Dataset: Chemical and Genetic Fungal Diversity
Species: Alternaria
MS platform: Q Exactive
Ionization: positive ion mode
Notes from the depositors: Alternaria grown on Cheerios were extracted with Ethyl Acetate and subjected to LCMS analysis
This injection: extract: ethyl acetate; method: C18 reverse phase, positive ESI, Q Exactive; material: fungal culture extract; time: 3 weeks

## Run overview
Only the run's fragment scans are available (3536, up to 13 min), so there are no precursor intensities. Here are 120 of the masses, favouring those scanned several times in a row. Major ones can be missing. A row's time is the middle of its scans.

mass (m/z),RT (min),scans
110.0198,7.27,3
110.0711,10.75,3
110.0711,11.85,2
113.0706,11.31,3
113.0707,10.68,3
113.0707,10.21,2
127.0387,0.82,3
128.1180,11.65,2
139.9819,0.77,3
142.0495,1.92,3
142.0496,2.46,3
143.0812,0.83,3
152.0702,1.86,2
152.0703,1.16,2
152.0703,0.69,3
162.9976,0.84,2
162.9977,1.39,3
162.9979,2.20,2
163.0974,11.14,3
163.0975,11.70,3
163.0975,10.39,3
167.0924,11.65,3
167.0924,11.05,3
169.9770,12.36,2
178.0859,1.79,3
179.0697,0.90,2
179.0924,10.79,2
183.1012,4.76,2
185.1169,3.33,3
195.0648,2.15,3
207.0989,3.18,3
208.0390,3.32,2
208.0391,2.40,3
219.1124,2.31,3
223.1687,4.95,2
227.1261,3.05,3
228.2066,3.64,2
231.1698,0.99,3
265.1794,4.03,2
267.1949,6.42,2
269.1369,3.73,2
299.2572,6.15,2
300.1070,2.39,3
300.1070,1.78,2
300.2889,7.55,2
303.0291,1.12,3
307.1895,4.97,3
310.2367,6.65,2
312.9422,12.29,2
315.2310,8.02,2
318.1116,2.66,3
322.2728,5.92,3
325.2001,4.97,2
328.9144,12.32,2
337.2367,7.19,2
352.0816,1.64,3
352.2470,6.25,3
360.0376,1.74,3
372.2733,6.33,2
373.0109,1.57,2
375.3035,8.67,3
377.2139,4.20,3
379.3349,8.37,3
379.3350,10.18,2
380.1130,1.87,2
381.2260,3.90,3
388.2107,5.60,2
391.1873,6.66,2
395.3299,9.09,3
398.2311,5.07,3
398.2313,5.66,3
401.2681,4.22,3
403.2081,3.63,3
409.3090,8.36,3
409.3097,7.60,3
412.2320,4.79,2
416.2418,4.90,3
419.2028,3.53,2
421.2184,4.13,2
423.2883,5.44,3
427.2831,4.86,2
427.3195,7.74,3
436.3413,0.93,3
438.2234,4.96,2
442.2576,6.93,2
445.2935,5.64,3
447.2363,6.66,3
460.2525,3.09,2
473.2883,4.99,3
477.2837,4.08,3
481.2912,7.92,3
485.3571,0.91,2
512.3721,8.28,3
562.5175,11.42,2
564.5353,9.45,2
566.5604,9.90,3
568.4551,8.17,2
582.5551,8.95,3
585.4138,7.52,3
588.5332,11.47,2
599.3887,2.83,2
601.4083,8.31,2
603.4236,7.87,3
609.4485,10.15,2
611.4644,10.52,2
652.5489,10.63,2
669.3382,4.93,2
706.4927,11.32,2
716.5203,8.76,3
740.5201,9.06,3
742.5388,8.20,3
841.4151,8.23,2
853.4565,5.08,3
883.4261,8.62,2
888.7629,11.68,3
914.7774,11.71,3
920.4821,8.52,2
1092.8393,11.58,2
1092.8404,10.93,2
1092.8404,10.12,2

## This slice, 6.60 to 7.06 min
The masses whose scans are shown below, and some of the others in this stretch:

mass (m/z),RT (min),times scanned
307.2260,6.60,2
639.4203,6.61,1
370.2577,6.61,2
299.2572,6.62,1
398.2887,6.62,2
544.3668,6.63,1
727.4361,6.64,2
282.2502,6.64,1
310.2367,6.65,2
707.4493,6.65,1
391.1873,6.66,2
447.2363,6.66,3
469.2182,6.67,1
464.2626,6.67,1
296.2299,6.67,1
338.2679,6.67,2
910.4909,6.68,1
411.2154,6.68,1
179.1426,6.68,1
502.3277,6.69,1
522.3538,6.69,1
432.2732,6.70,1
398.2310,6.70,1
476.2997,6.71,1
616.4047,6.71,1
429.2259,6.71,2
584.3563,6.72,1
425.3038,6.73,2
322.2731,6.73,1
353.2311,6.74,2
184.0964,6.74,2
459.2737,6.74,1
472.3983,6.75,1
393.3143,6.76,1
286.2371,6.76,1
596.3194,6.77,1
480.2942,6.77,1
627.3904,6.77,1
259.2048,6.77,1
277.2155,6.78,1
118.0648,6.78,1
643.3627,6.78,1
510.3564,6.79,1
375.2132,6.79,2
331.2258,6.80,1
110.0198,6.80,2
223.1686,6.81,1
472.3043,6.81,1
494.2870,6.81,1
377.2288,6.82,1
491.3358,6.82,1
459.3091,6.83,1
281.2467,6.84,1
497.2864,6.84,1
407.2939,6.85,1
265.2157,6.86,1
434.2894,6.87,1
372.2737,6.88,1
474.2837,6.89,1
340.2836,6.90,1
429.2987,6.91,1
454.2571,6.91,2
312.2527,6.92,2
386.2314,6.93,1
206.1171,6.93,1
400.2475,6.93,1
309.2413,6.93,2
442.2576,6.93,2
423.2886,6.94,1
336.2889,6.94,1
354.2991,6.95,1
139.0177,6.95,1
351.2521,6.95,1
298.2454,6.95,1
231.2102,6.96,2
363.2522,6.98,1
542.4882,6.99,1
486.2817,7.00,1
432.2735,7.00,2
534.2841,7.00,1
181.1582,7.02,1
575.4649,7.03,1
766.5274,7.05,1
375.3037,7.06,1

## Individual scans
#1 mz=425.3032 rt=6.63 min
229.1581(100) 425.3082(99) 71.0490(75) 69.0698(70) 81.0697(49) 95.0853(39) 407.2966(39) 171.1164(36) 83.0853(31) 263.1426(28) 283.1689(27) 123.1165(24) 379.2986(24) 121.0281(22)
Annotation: Neutral losses: CH2O2 to 379.2986. Tentative formulas, best first: C28H41O3+, score 0.81. If C28H41O3+: fragments: 379.2986 C27H39O+, 283.1689 C19H23O2+, 229.1581 C16H21O+, 171.1164 C13H15+, 123.1165 C9H15+, 121.0281 C7H5O2+, 95.0853 C7H11+, 83.0853 C6H11+, 81.0697 C6H9+, 71.0490 C4H7O+, 69.0698 C5H9+. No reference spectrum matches.

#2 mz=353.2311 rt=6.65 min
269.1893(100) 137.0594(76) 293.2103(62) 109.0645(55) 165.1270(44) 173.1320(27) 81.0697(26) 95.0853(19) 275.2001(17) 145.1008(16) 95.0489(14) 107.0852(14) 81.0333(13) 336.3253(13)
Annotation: C20H33O5+; most likely C20H32O5 as [M+H]+. No structure assigned. Estimated probability 0.82.
Peak assignments:
  81.0333 C5H5O+
  81.0697 C6H9+
  95.0489 C6H7O+
  95.0853 C7H11+
  107.0852 C8H11+
  109.0645 C7H9O+
  137.0594 C8H9O2+
  145.1008 C11H13+
  165.1270 C11H17O+
  173.1320 C13H17+
  269.1893 C19H25O+
  275.2001 C18H27O2+ (loss of C2H6O3)
  293.2103 C18H29O3+ (loss of C2H4O2)

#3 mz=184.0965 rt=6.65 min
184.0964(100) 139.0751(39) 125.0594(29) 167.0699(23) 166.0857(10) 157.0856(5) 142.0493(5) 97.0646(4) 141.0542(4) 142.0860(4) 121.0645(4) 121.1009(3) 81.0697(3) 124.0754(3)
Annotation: C9H14NO3+; most likely C9H13NO3 as [M+H]+. No structure assigned. Estimated probability 0.92.
Structure candidates for C9H13NO3 [M+H]+, most likely first:
  3-Aipta, CC(=O)C1=C(O)C(C(C)C)NC1=O (0.15)
  none of these (0.85)
Peak assignments:
  81.0697 C6H9+
  97.0646 C6H9O+ (loss of C3H5NO2)
  121.0645 C8H9O+ (loss of CH5NO2)
  124.0754 C7H10NO+ (loss of C2H4O2)
  125.0594 C7H9O2+ (loss of C2H5NO)
  139.0751 C8H11O2+ (loss of CH3NO)
  141.0542 C7H9O3+ (loss of C2H5N)
  142.0493 C6H8NO3+ (loss of C3H6)
  142.0860 C7H12NO2+ (loss of C2H2O)
  157.0856 C8H13O3+ (loss of HCN)
  166.0857 C9H12NO2+ (loss of H2O)
  167.0699 C9H11O3+ (loss of NH3)
  184.0964 C9H14NO3+ precursor

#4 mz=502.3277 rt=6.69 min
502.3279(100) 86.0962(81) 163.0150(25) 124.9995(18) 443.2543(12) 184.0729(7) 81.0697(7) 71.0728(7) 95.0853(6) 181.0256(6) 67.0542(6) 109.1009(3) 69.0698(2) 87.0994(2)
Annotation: C26H49NO6P+; most likely C26H48NO6P as [M+H]+. No structure assigned. Estimated probability 0.73. Class: Glycerophospholipids.
Peak assignments:
  67.0542 C5H7+
  81.0697 C6H9+
  86.0962 C5H12N+
  95.0853 C7H11+
  124.9995 C2H6O4P+
  163.0150 C5H8O4P+
  181.0256 C5H10O5P+
  184.0729 C5H15NO4P+
  443.2543 C23H40O6P+ (loss of C3H9N)
  502.3279 C26H49NO6P+ precursor

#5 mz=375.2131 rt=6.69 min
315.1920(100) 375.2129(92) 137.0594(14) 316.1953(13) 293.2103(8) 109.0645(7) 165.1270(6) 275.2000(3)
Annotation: Elutes with scan 2, and together they fit one molecule, C20H32O5, as [M+H]+ there and [M+Na]+ here. The ion is then C20H32NaO5+.
Structure candidates for C20H32O5 [M+Na]+, most likely first:
  CC(=O)OC1C(O)C2C(C)(C)CCCC2(C)C2C(=O)CC(C)OC12C (0.10)
  4-O-acetyl hygrophorone C12, CCCCCCCCCCCCC(=O)C1(O)C(=O)C=CC1OC(C)=O (0.05)
  none of these (0.85)
Peak assignments:
  109.0645 C7H9O+
  137.0594 C8H9O2+
  165.1270 C11H17O+
  293.2103 C18H29O3+ (loss of C2H3NaO2)
  315.1920 C18H28NaO3+ (loss of C2H4O2)
  375.2129 C20H32NaO5+ precursor

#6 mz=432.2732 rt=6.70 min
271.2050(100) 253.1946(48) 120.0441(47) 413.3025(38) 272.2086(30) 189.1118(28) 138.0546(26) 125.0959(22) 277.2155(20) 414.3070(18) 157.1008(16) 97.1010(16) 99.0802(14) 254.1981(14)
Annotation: Ion formula probably C25H38NO5+. This scan alone may not settle the call. Estimated probability 0.88.
Peak assignments:
  97.1010 C7H13+
  99.0802 C6H11O+
  120.0441 C7H6NO+
  125.0959 C8H13O+
  138.0546 C7H8NO2+
  157.1008 C12H13+
  189.1118 C9H17O4+
  253.1946 C19H25+
  271.2050 C19H27O+
  277.2155 C18H29O2+

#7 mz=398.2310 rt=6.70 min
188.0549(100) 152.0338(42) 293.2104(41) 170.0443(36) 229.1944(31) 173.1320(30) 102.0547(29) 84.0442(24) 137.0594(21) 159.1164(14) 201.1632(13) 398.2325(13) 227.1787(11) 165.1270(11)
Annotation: C24H32NO4+; most likely C24H31NO4 as [M+H]+. No structure assigned. Estimated probability 0.92.
Structure candidates for C24H31NO4 [M+H]+, most likely first:
  Altercrasin E, CC=CC1C=C2C=CC3CC(C)CCC3C2(C)C(=O)C12C(=O)NC(C(C)O)C2=O (0.15)
  CC=CC=CC1C=CC2CC(C)C=CC2C1(C)C(O)=C1C(=O)NC(C(C)O)C1=O (in silico) (0.10)
  none of these (0.75)
Peak assignments:
  84.0442 C4H6NO+
  102.0547 C4H8NO2+
  137.0594 C8H9O2+
  152.0338 C7H6NO3+
  159.1164 C12H15+
  165.1270 C11H17O+
  170.0443 C7H8NO4+
  173.1320 C13H17+
  201.1632 C15H21+
  227.1787 C17H23+
  229.1944 C17H25+
  293.2104 C18H29O3+
  398.2325 C24H32NO4+ precursor

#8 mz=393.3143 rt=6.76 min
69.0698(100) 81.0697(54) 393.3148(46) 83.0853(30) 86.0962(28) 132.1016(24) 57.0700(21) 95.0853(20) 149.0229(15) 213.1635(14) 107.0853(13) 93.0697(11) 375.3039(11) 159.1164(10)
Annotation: Neutral losses: H2O to 375.3039. Small ions: 159.1164 C12H15+, 132.1016 C6H14NO2+, 107.0853 C8H11+, 95.0853 C7H11+, 93.0697 C7H9+, 86.0962 C5H12N+, 83.0853 C6H11+, 81.0697 C6H9+, 69.0698 C5H9+, 57.0700 C4H9+. Possible markers: 86.0962 (leucine or isoleucine immonium). No formula scored well. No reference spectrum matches.

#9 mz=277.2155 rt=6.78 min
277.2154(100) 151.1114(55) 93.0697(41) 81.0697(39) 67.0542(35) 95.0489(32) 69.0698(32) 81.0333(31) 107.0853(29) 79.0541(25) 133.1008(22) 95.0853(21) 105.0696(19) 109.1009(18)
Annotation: Composition C18H29O2+; not identified further. Estimated probability 1.00.
Peak assignments:
  67.0542 C5H7+
  69.0698 C5H9+
  79.0541 C6H7+
  81.0333 C5H5O+
  81.0697 C6H9+
  93.0697 C7H9+
  95.0489 C6H7O+
  95.0853 C7H11+
  105.0696 C8H9+
  107.0853 C8H11+
  109.1009 C8H13+
  151.1114 C10H15O+
  277.2154 C18H29O2+ precursor

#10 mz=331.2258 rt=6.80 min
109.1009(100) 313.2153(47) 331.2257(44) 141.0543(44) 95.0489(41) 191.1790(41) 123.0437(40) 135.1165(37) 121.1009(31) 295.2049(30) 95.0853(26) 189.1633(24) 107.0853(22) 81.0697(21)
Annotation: Composition C21H31O3+; not identified further. Estimated probability 1.00.
Peak assignments:
  81.0697 C6H9+
  95.0489 C6H7O+
  95.0853 C7H11+
  107.0853 C8H11+
  109.1009 C8H13+
  123.0437 C7H7O2+
  135.1165 C10H15+
  141.0543 C7H9O3+
  189.1633 C14H21+
  191.1790 C14H23+
  295.2049 C21H27O+ (loss of 2 H2O)
  313.2153 C21H29O2+ (loss of H2O)
  331.2257 C21H31O3+ precursor

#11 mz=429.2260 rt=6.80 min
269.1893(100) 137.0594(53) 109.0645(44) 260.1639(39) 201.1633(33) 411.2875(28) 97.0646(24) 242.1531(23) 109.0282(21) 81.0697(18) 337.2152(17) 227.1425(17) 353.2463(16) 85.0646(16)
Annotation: Composition C25H33O6+; not identified further. Estimated probability 0.97.
Peak assignments:
  81.0697 C6H9+
  85.0646 C5H9O+
  97.0646 C6H9O+
  109.0282 C6H5O2+
  109.0645 C7H9O+
  137.0594 C8H9O2+
  201.1633 C15H21+
  227.1425 C16H19O+
  269.1893 C19H25O+
  337.2152 C23H29O2+ (loss of C2H4O4)

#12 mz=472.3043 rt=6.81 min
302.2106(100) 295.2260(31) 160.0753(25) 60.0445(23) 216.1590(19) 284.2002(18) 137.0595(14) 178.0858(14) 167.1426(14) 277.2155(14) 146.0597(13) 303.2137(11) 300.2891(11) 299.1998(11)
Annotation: Composition C28H42NO5+; not identified further. Estimated probability 0.94.
Peak assignments:
  60.0445 C2H6NO+
  137.0595 C8H9O2+
  146.0597 C9H8NO+
  160.0753 C10H10NO+
  167.1426 C11H19O+
  178.0858 C10H12NO2+
  216.1590 C11H22NO3+
  277.2155 C18H29O2+
  284.2002 C19H26NO+
  295.2260 C18H31O3+
  299.1998 C20H27O2+
  302.2106 C19H28NO2+

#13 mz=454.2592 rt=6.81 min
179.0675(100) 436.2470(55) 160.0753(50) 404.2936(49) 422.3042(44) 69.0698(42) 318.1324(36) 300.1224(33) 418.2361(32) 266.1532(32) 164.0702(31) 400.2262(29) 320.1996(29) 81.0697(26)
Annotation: Small ions: 81.0697 C6H9+, 69.0698 C5H9+. No formula scored well. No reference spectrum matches.

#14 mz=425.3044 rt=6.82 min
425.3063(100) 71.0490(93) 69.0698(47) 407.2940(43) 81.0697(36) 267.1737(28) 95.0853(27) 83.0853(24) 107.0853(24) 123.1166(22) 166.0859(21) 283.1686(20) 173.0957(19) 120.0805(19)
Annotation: The ion is best explained as C28H41O3+.
Peak assignments:
  69.0698 C5H9+
  71.0490 C4H7O+
  81.0697 C6H9+
  83.0853 C6H11+
  95.0853 C7H11+
  107.0853 C8H11+
  123.1166 C9H15+
  173.0957 C12H13O+
  267.1737 C19H23O+
  283.1686 C19H23O2+
  407.2940 C28H39O2+ (loss of H2O)
  425.3063 C28H41O3+ precursor

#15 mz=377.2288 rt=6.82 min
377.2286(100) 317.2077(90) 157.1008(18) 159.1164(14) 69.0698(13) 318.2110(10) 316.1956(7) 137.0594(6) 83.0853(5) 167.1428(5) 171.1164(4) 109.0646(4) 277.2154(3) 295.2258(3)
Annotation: C20H34NaO5+; most likely C20H34O5 as [M+Na]+. No structure assigned. Estimated probability 0.97.
Peak assignments:
  69.0698 C5H9+
  83.0853 C6H11+
  109.0646 C7H9O+
  137.0594 C8H9O2+
  157.1008 C12H13+
  159.1164 C12H15+
  167.1428 C11H19O+
  171.1164 C13H15+
  317.2077 C18H30NaO3+ (loss of C2H4O2)
  377.2286 C20H34NaO5+ precursor

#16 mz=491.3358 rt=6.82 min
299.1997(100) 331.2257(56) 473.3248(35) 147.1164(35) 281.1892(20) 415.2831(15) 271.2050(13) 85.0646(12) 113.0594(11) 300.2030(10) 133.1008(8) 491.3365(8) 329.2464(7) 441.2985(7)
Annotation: Composition C29H47O6+; not identified further. Estimated probability 0.94.
Peak assignments:
  85.0646 C5H9O+
  113.0594 C6H9O2+
  147.1164 C11H15+
  271.2050 C19H27O+
  299.1997 C20H27O2+
  329.2464 C22H33O2+
  331.2257 C21H31O3+
  415.2831 C26H39O4+ (loss of C3H8O2)
  441.2985 C28H41O4+
  473.3248 C29H45O5+ (loss of H2O)
  491.3365 C29H47O6+ precursor

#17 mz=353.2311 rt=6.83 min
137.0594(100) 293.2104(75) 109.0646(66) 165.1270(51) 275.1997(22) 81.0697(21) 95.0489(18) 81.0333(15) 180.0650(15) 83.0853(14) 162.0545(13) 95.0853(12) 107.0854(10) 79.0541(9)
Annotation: C20H33O5+; most likely C20H32O5 as [M+H]+. No structure assigned. Estimated probability 0.83.
Peak assignments:
  79.0541 C6H7+
  81.0333 C5H5O+
  81.0697 C6H9+
  83.0853 C6H11+
  95.0489 C6H7O+
  95.0853 C7H11+
  107.0854 C8H11+
  109.0646 C7H9O+
  137.0594 C8H9O2+
  165.1270 C11H17O+
  275.1997 C18H27O2+ (loss of C2H6O3)
  293.2104 C18H29O3+ (loss of C2H4O2)

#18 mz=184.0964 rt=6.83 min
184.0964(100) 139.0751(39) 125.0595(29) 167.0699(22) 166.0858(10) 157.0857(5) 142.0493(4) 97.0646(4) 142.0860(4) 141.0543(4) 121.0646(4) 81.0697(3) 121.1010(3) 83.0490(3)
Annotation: C9H14NO3+; most likely C9H13NO3 as [M+H]+. No structure assigned. Estimated probability 0.92.
Structure candidates for C9H13NO3 [M+H]+, most likely first:
  3-Aipta, CC(=O)C1=C(O)C(C(C)C)NC1=O (0.15)
  none of these (0.85)
Peak assignments:
  81.0697 C6H9+
  83.0490 C5H7O+
  97.0646 C6H9O+ (loss of C3H5NO2)
  121.0646 C8H9O+ (loss of CH5NO2)
  125.0595 C7H9O2+ (loss of C2H5NO)
  139.0751 C8H11O2+ (loss of CH3NO)
  141.0543 C7H9O3+ (loss of C2H5N)
  142.0493 C6H8NO3+ (loss of C3H6)
  142.0860 C7H12NO2+ (loss of C2H2O)
  157.0857 C8H13O3+ (loss of HCN)
  166.0858 C9H12NO2+ (loss of H2O)
  167.0699 C9H11O3+ (loss of NH3)
  184.0964 C9H14NO3+ precursor

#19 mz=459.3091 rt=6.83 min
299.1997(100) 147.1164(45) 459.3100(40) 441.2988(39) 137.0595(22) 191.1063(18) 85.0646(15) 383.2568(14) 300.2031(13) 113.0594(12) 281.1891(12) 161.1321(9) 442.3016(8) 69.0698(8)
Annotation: Composition C28H43O5+; not identified further. Estimated probability 0.97.
Peak assignments:
  69.0698 C5H9+
  85.0646 C5H9O+
  113.0594 C6H9O2+
  137.0595 C8H9O2+
  147.1164 C11H15+
  161.1321 C12H17+
  191.1063 C12H15O2+
  281.1891 C20H25O+
  299.1997 C20H27O2+
  383.2568 C25H35O3+ (loss of C3H8O2)
  441.2988 C28H41O4+ (loss of H2O)
  459.3100 C28H43O5+ precursor

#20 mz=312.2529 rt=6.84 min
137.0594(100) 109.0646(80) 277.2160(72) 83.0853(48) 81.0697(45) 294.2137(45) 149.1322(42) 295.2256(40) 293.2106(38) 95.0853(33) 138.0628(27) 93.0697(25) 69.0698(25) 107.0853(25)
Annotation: C18H34NO3+; most likely C18H30O3 as [M+NH4]+. No structure assigned. Estimated probability 0.99.
Peak assignments:
  69.0698 C5H9+
  81.0697 C6H9+
  83.0853 C6H11+
  93.0697 C7H9+
  95.0853 C7H11+
  107.0853 C8H11+
  109.0646 C7H9O+
  137.0594 C8H9O2+
  149.1322 C11H17+
  277.2160 C18H29O2+ (loss of H2O + NH3)
  295.2256 C18H31O3+ (loss of NH3)

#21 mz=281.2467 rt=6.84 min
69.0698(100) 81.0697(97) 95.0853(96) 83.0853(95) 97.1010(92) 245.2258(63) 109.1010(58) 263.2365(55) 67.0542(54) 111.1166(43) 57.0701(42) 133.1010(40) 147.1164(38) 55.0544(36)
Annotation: Composition C18H33O2+; not identified further. Estimated probability 1.00.
Peak assignments:
  55.0544 C4H7+
  57.0701 C4H9+
  67.0542 C5H7+
  69.0698 C5H9+
  81.0697 C6H9+
  83.0853 C6H11+
  95.0853 C7H11+
  97.1010 C7H13+
  109.1010 C8H13+
  111.1166 C8H15+
  147.1164 C11H15+
  245.2258 C18H29+ (loss of 2 H2O)
  263.2365 C18H31O+ (loss of H2O)

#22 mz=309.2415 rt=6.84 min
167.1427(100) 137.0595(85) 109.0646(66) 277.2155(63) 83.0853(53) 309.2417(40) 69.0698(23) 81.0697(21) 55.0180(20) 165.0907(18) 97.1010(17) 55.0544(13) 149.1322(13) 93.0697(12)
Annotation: Composition C19H33O3+; not identified further. Estimated probability 0.94.
Peak assignments:
  55.0180 C3H3O+
  55.0544 C4H7+
  69.0698 C5H9+
  81.0697 C6H9+
  83.0853 C6H11+
  93.0697 C7H9+
  97.1010 C7H13+
  109.0646 C7H9O+
  137.0595 C8H9O2+
  149.1322 C11H17+
  165.0907 C10H13O2+
  167.1427 C11H19O+
  277.2155 C18H29O2+ (loss of CH4O)
  309.2417 C19H33O3+ precursor

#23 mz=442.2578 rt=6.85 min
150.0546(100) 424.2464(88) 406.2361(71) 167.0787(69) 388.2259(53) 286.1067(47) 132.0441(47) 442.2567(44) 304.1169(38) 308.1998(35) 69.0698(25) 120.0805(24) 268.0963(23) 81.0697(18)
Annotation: Composition C26H36NO5+; not identified further. Estimated probability 0.98.
Peak assignments:
  69.0698 C5H9+
  81.0697 C6H9+
  120.0805 C8H10N+
  132.0441 C8H6NO+
  150.0546 C8H8NO2+
  268.0963 C16H14NO3+
  286.1067 C16H16NO4+
  304.1169 C16H18NO5+
  308.1998 C21H26NO+
  388.2259 C26H30NO2+ (loss of 3 H2O)
  406.2361 C26H32NO3+ (loss of 2 H2O)
  424.2464 C26H34NO4+ (loss of H2O)
  442.2567 C26H36NO5+ precursor

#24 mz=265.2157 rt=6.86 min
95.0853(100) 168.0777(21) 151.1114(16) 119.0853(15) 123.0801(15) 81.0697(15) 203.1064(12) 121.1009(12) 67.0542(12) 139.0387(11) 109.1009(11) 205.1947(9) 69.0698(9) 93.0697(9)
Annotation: Composition C17H29O2+; not identified further. Possibly formed in the source. Estimated probability 0.96.
Peak assignments:
  67.0542 C5H7+
  69.0698 C5H9+
  81.0697 C6H9+
  93.0697 C7H9+
  95.0853 C7H11+
  109.1009 C8H13+
  119.0853 C9H11+
  123.0801 C8H11O+
  151.1114 C10H15O+
  205.1947 C15H25+ (loss of C2H4O2)

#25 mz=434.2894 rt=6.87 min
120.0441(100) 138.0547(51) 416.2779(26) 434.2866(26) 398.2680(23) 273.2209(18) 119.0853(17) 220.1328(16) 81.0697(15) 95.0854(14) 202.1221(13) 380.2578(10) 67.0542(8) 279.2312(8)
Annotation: Composition C25H40NO5+; not identified further. Estimated probability 0.99.
Peak assignments:
  67.0542 C5H7+
  81.0697 C6H9+
  95.0854 C7H11+
  119.0853 C9H11+
  120.0441 C7H6NO+
  138.0547 C7H8NO2+
  202.1221 C13H16NO+
  220.1328 C13H18NO2+
  273.2209 C19H29O+
  279.2312 C18H31O2+
  380.2578 C25H34NO2+ (loss of 3 H2O)
  398.2680 C25H36NO3+ (loss of 2 H2O)
  416.2779 C25H38NO4+ (loss of H2O)
  434.2866 C25H40NO5+ precursor

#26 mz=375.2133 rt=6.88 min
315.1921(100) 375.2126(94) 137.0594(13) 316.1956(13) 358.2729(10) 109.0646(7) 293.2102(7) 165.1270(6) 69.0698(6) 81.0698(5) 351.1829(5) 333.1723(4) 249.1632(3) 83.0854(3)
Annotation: This mass peaks at the same time as that of scan 2, and together they fit one molecule, C20H32O5, as [M+H]+ there and [M+Na]+ here. The ion is then C20H32NaO5+.
Structure candidates for C20H32O5 [M+Na]+, most likely first:
  CC(=O)OC1C(O)C2C(C)(C)CCCC2(C)C2C(=O)CC(C)OC12C (0.10)
  4-O-acetyl hygrophorone C12, CCCCCCCCCCCCC(=O)C1(O)C(=O)C=CC1OC(C)=O (0.05)
  none of these (0.85)
Peak assignments:
  69.0698 C5H9+
  81.0698 C6H9+
  109.0646 C7H9O+
  137.0594 C8H9O2+
  165.1270 C11H17O+
  293.2102 C18H29O3+ (loss of C2H3NaO2)
  315.1921 C18H28NaO3+ (loss of C2H4O2)
  375.2126 C20H32NaO5+ precursor

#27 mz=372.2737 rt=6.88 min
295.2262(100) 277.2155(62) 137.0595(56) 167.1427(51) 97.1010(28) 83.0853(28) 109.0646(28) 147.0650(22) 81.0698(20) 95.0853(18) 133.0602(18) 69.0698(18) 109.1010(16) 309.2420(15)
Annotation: Comes out with scan 15, and together they fit one molecule, C20H34O5, as [M+Na]+ there and [M+NH4]+ here. That would make the ion C20H38NO5+.
Peak assignments:
  69.0698 C5H9+
  81.0698 C6H9+
  83.0853 C6H11+
  95.0853 C7H11+
  97.1010 C7H13+
  109.0646 C7H9O+
  109.1010 C8H13+
  137.0595 C8H9O2+
  147.0650 C6H11O4+
  167.1427 C11H19O+
  277.2155 C18H29O2+
  295.2262 C18H31O3+ (loss of C2H7NO2)
  309.2420 C19H33O3+ (loss of CH5NO2)

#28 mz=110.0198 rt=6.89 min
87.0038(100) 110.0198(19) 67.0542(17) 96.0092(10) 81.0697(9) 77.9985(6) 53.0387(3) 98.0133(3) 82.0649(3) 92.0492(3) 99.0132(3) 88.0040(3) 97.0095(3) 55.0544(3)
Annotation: No formula scored well. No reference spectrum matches.

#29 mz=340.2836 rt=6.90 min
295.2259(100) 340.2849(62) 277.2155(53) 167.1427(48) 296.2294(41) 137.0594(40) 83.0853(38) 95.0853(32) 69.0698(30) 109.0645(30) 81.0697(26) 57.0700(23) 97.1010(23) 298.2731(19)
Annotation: Composition C20H38NO3+; not identified further. Estimated probability 1.00.
Peak assignments:
  57.0700 C4H9+
  69.0698 C5H9+
  81.0697 C6H9+
  83.0853 C6H11+
  95.0853 C7H11+
  97.1010 C7H13+
  109.0645 C7H9O+
  137.0594 C8H9O2+
  167.1427 C11H19O+
  277.2155 C18H29O2+
  295.2259 C18H31O3+ (loss of C2H7N)
  298.2731 C18H36NO2+ (loss of C2H2O)
  340.2849 C20H38NO3+ precursor

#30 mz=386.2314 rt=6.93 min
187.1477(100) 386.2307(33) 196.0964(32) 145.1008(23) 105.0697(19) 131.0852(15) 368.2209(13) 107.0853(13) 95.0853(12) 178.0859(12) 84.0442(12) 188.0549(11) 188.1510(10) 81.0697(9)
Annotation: Level 3: related to the [M+H]+ ion of Altersetin, CC=CC=CC1C=CC2CC(C)CCC2C1(C)C(O)=C1C(=O)C(C(C)O)N=C1O, with -CH2 (-14.0157 Da). Likely C23H31NO4, observed as [M+H]+. Probably one CH2 fewer (demethylated form or lower homolog); the site is not known. The formula is firmer than the structure.
Peak assignments:
  81.0697 C6H9+
  84.0442 C4H6NO+
  95.0853 C7H11+
  105.0697 C8H9+
  107.0853 C8H11+
  131.0852 C10H11+
  145.1008 C11H13+
  178.0859 C10H12NO2+
  187.1477 C14H19+
  196.0964 C10H14NO3+
  368.2209 C23H30NO3+ (loss of H2O)
  386.2307 C23H32NO4+ precursor

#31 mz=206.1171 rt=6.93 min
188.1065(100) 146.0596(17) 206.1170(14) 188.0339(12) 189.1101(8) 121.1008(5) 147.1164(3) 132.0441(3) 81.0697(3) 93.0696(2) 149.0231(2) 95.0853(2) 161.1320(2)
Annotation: Composition C12H16NO2+; not identified further. Estimated probability 0.99.
Peak assignments:
  146.0596 C9H8NO+ (loss of C3H8O)
  188.1065 C12H14NO+ (loss of H2O)
  206.1170 C12H16NO2+ precursor

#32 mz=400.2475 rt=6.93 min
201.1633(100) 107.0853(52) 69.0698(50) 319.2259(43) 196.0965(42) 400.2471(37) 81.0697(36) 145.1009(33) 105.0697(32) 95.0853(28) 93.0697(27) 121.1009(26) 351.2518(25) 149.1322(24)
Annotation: C24H34NO4+; most likely C24H33NO4 as [M+H]+. No structure assigned. Estimated probability 0.90.
Structure candidates for C24H33NO4 [M+H]+, most likely first:
  CC=CC=CC1C=CC2CC(C)CCC2C1(C)C(=O)C1C(=O)NC(C(C)O)C1=O (0.17)
  CC=CC=CC1C=CC2CC(C)CCC2C1(C)C(=O)C1=C(O)C(CO)N(C)C1=O (in silico) (0.07)
  none of these (0.76)
Peak assignments:
  69.0698 C5H9+
  81.0697 C6H9+
  93.0697 C7H9+
  95.0853 C7H11+
  105.0697 C8H9+
  107.0853 C8H11+
  145.1009 C11H13+
  149.1322 C11H17+
  196.0965 C10H14NO3+
  201.1633 C15H21+
  319.2259 C20H31O3+ (loss of C4H3NO)
  400.2471 C24H34NO4+ precursor

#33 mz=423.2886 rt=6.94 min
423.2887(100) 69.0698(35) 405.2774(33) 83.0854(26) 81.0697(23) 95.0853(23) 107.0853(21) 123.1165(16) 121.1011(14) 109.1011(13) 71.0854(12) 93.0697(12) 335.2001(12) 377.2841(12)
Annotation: Composition C28H39O3+; not identified further. Estimated probability 1.00.
Peak assignments:
  69.0698 C5H9+
  71.0854 C5H11+
  81.0697 C6H9+
  83.0854 C6H11+
  93.0697 C7H9+
  95.0853 C7H11+
  107.0853 C8H11+
  109.1011 C8H13+
  123.1165 C9H15+
  335.2001 C23H27O2+ (loss of C5H12O)
  377.2841 C27H37O+ (loss of CH2O2)
  405.2774 C28H37O2+ (loss of H2O)
  423.2887 C28H39O3+ precursor

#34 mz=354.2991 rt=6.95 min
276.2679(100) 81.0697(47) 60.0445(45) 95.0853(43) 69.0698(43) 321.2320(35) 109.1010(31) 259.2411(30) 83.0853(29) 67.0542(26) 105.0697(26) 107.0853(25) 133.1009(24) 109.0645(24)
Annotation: Composition C21H40NO3+; not identified further. Estimated probability 1.00.
Peak assignments:
  60.0445 C2H6NO+
  67.0542 C5H7+
  69.0698 C5H9+
  81.0697 C6H9+
  83.0853 C6H11+
  95.0853 C7H11+
  105.0697 C8H9+
  107.0853 C8H11+
  109.0645 C7H9O+
  109.1010 C8H13+
  259.2411 C19H31+
  276.2679 C19H34N+ (loss of C2H6O3)

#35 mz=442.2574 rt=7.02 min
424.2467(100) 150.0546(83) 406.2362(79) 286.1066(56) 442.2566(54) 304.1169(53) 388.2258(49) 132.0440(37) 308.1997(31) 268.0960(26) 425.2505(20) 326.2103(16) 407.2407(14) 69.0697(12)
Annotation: Composition C26H36NO5+; not identified further. Estimated probability 0.98.
Peak assignments:
  69.0697 C5H9+
  132.0440 C8H6NO+
  150.0546 C8H8NO2+
  268.0960 C16H14NO3+
  286.1066 C16H16NO4+
  304.1169 C16H18NO5+
  308.1997 C21H26NO+
  326.2103 C21H28NO2+
  388.2258 C26H30NO2+ (loss of 3 H2O)
  406.2362 C26H32NO3+ (loss of 2 H2O)
  424.2467 C26H34NO4+ (loss of H2O)
  442.2566 C26H36NO5+ precursor

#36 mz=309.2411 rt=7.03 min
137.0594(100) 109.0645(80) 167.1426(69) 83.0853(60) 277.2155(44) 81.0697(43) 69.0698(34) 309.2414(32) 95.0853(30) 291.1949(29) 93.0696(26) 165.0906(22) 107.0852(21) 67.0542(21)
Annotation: C19H33O3+; most likely C19H32O3 as [M+H]+. No structure assigned. Estimated probability 0.80.
Peak assignments:
  67.0542 C5H7+
  69.0698 C5H9+
  81.0697 C6H9+
  83.0853 C6H11+
  93.0696 C7H9+
  95.0853 C7H11+
  107.0852 C8H11+
  109.0645 C7H9O+
  137.0594 C8H9O2+
  165.0906 C10H13O2+
  167.1426 C11H19O+
  277.2155 C18H29O2+ (loss of CH4O)
  309.2414 C19H33O3+ precursor

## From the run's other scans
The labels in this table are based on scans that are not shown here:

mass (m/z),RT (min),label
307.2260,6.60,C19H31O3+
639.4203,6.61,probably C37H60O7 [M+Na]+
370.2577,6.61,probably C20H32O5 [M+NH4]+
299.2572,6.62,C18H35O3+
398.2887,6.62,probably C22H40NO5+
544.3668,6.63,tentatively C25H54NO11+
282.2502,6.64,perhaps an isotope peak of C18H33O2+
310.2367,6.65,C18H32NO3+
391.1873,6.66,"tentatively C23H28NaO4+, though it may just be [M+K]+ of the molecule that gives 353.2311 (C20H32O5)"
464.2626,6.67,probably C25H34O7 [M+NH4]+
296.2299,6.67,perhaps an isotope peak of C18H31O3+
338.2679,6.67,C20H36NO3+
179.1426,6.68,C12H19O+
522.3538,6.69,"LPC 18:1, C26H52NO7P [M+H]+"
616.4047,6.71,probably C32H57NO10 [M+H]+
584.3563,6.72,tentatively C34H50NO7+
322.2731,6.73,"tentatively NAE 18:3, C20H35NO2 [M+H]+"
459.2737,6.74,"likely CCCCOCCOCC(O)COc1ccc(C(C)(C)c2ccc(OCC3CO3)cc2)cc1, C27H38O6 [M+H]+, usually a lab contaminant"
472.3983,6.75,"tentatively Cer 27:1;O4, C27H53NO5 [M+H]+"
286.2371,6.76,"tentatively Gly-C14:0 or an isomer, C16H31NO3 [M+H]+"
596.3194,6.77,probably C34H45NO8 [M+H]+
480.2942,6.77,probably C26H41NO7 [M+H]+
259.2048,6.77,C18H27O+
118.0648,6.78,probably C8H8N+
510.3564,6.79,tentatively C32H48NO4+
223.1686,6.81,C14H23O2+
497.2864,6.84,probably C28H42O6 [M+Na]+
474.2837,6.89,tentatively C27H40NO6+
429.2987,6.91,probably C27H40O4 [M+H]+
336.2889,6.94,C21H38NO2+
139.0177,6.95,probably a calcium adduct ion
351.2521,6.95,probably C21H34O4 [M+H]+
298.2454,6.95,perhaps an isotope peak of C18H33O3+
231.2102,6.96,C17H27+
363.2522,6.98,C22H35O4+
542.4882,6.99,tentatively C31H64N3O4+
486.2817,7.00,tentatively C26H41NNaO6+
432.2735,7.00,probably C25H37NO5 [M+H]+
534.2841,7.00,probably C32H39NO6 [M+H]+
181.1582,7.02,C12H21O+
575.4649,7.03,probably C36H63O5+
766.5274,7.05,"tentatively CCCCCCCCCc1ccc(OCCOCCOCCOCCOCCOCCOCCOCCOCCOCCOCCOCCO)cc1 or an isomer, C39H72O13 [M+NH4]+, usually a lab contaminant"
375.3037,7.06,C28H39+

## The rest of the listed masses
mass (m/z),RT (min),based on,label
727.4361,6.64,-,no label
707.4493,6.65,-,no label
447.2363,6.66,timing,probably [M+H]+ of the molecule that gives 464.2626 (C25H34O7)
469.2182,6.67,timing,probably [M+Na]+ of the molecule that gives 464.2626 (C25H34O7)
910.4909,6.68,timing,probably [2M+NH4]+ of the molecule that gives 464.2626 (C25H34O7)
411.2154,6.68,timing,probably [M+H-2H2O]+ of the molecule that gives 464.2626 (C25H34O7)
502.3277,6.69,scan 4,probably C26H48NO6P [M+H]+
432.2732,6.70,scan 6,tentatively C25H38NO5+
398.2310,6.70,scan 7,probably C24H31NO4 [M+H]+
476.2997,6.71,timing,"probably [M+NH4]+ of the molecule that gives 459.2737 (C27H38O6), usually a lab contaminant"
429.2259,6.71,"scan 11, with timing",probably [M+H-H2O]+ of the molecule that gives 464.2626 (C25H34O7)
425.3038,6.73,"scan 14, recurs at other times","C28H41O3+ (perhaps background, or a peak's tail)"
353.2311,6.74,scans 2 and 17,probably C20H32O5 [M+H]+
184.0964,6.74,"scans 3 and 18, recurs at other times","probably C9H13NO3 [M+H]+ (perhaps background, or a peak's tail)"
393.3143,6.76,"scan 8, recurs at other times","no label (perhaps background, or a peak's tail)"
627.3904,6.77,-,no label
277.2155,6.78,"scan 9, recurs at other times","C18H29O2+ (perhaps background, or a peak's tail)"
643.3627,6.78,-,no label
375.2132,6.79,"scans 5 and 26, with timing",probably [M+Na]+ of the molecule that gives 353.2311 (C20H32O5)
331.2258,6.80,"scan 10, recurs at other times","C21H31O3+ (perhaps background, or a peak's tail)"
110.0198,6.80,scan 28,no label
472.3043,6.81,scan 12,C28H42NO5+
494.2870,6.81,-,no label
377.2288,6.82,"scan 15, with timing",probably [M+Na]+ of the molecule that gives 372.2737 (C20H34O5)
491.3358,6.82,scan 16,C29H47O6+
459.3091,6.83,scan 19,C28H43O5+
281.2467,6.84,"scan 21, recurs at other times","C18H33O2+ (perhaps background, or a peak's tail)"
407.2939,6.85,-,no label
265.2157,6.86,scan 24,probably C17H29O2+
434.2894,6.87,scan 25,C25H40NO5+
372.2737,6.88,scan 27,probably C20H34O5 [M+NH4]+
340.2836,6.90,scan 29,C20H38NO3+
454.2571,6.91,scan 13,no label
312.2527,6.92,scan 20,probably C18H30O3 [M+NH4]+
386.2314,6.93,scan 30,probably C23H31NO4 [M+H]+
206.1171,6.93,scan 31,C12H16NO2+
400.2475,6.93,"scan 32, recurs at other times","probably C24H33NO4 [M+H]+ (perhaps background, or a peak's tail)"
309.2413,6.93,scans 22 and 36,probably C19H32O3 [M+H]+
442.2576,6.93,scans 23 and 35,C26H36NO5+
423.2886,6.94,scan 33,C28H39O3+
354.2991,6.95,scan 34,C21H40NO3+

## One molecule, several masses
- At 6.67 min, 6 masses probably come from one molecule, C25H34O7: 464.2626 [M+NH4]+, 447.2363 [M+H]+, 469.2182 [M+Na]+, 429.2259 [M+H-H2O]+, 411.2154 [M+H-2H2O]+ and 910.4909 [2M+NH4]+.
- At 6.74 min, 2 masses probably come from one molecule, C20H32O5: 353.2311 [M+H]+ and 375.2132 [M+Na]+.
- At 6.74 min, 2 masses probably come from one molecule, likely CCCCOCCOCC(O)COc1ccc(C(C)(C)c2ccc(OCC3CO3)cc2)cc1 (C27H38O6), usually a lab contaminant: 459.2737 [M+H]+ and 476.2997 [M+NH4]+.
- At 6.88 min, 2 masses probably come from one molecule, C20H34O5: 372.2737 [M+NH4]+ and 377.2288 [M+Na]+.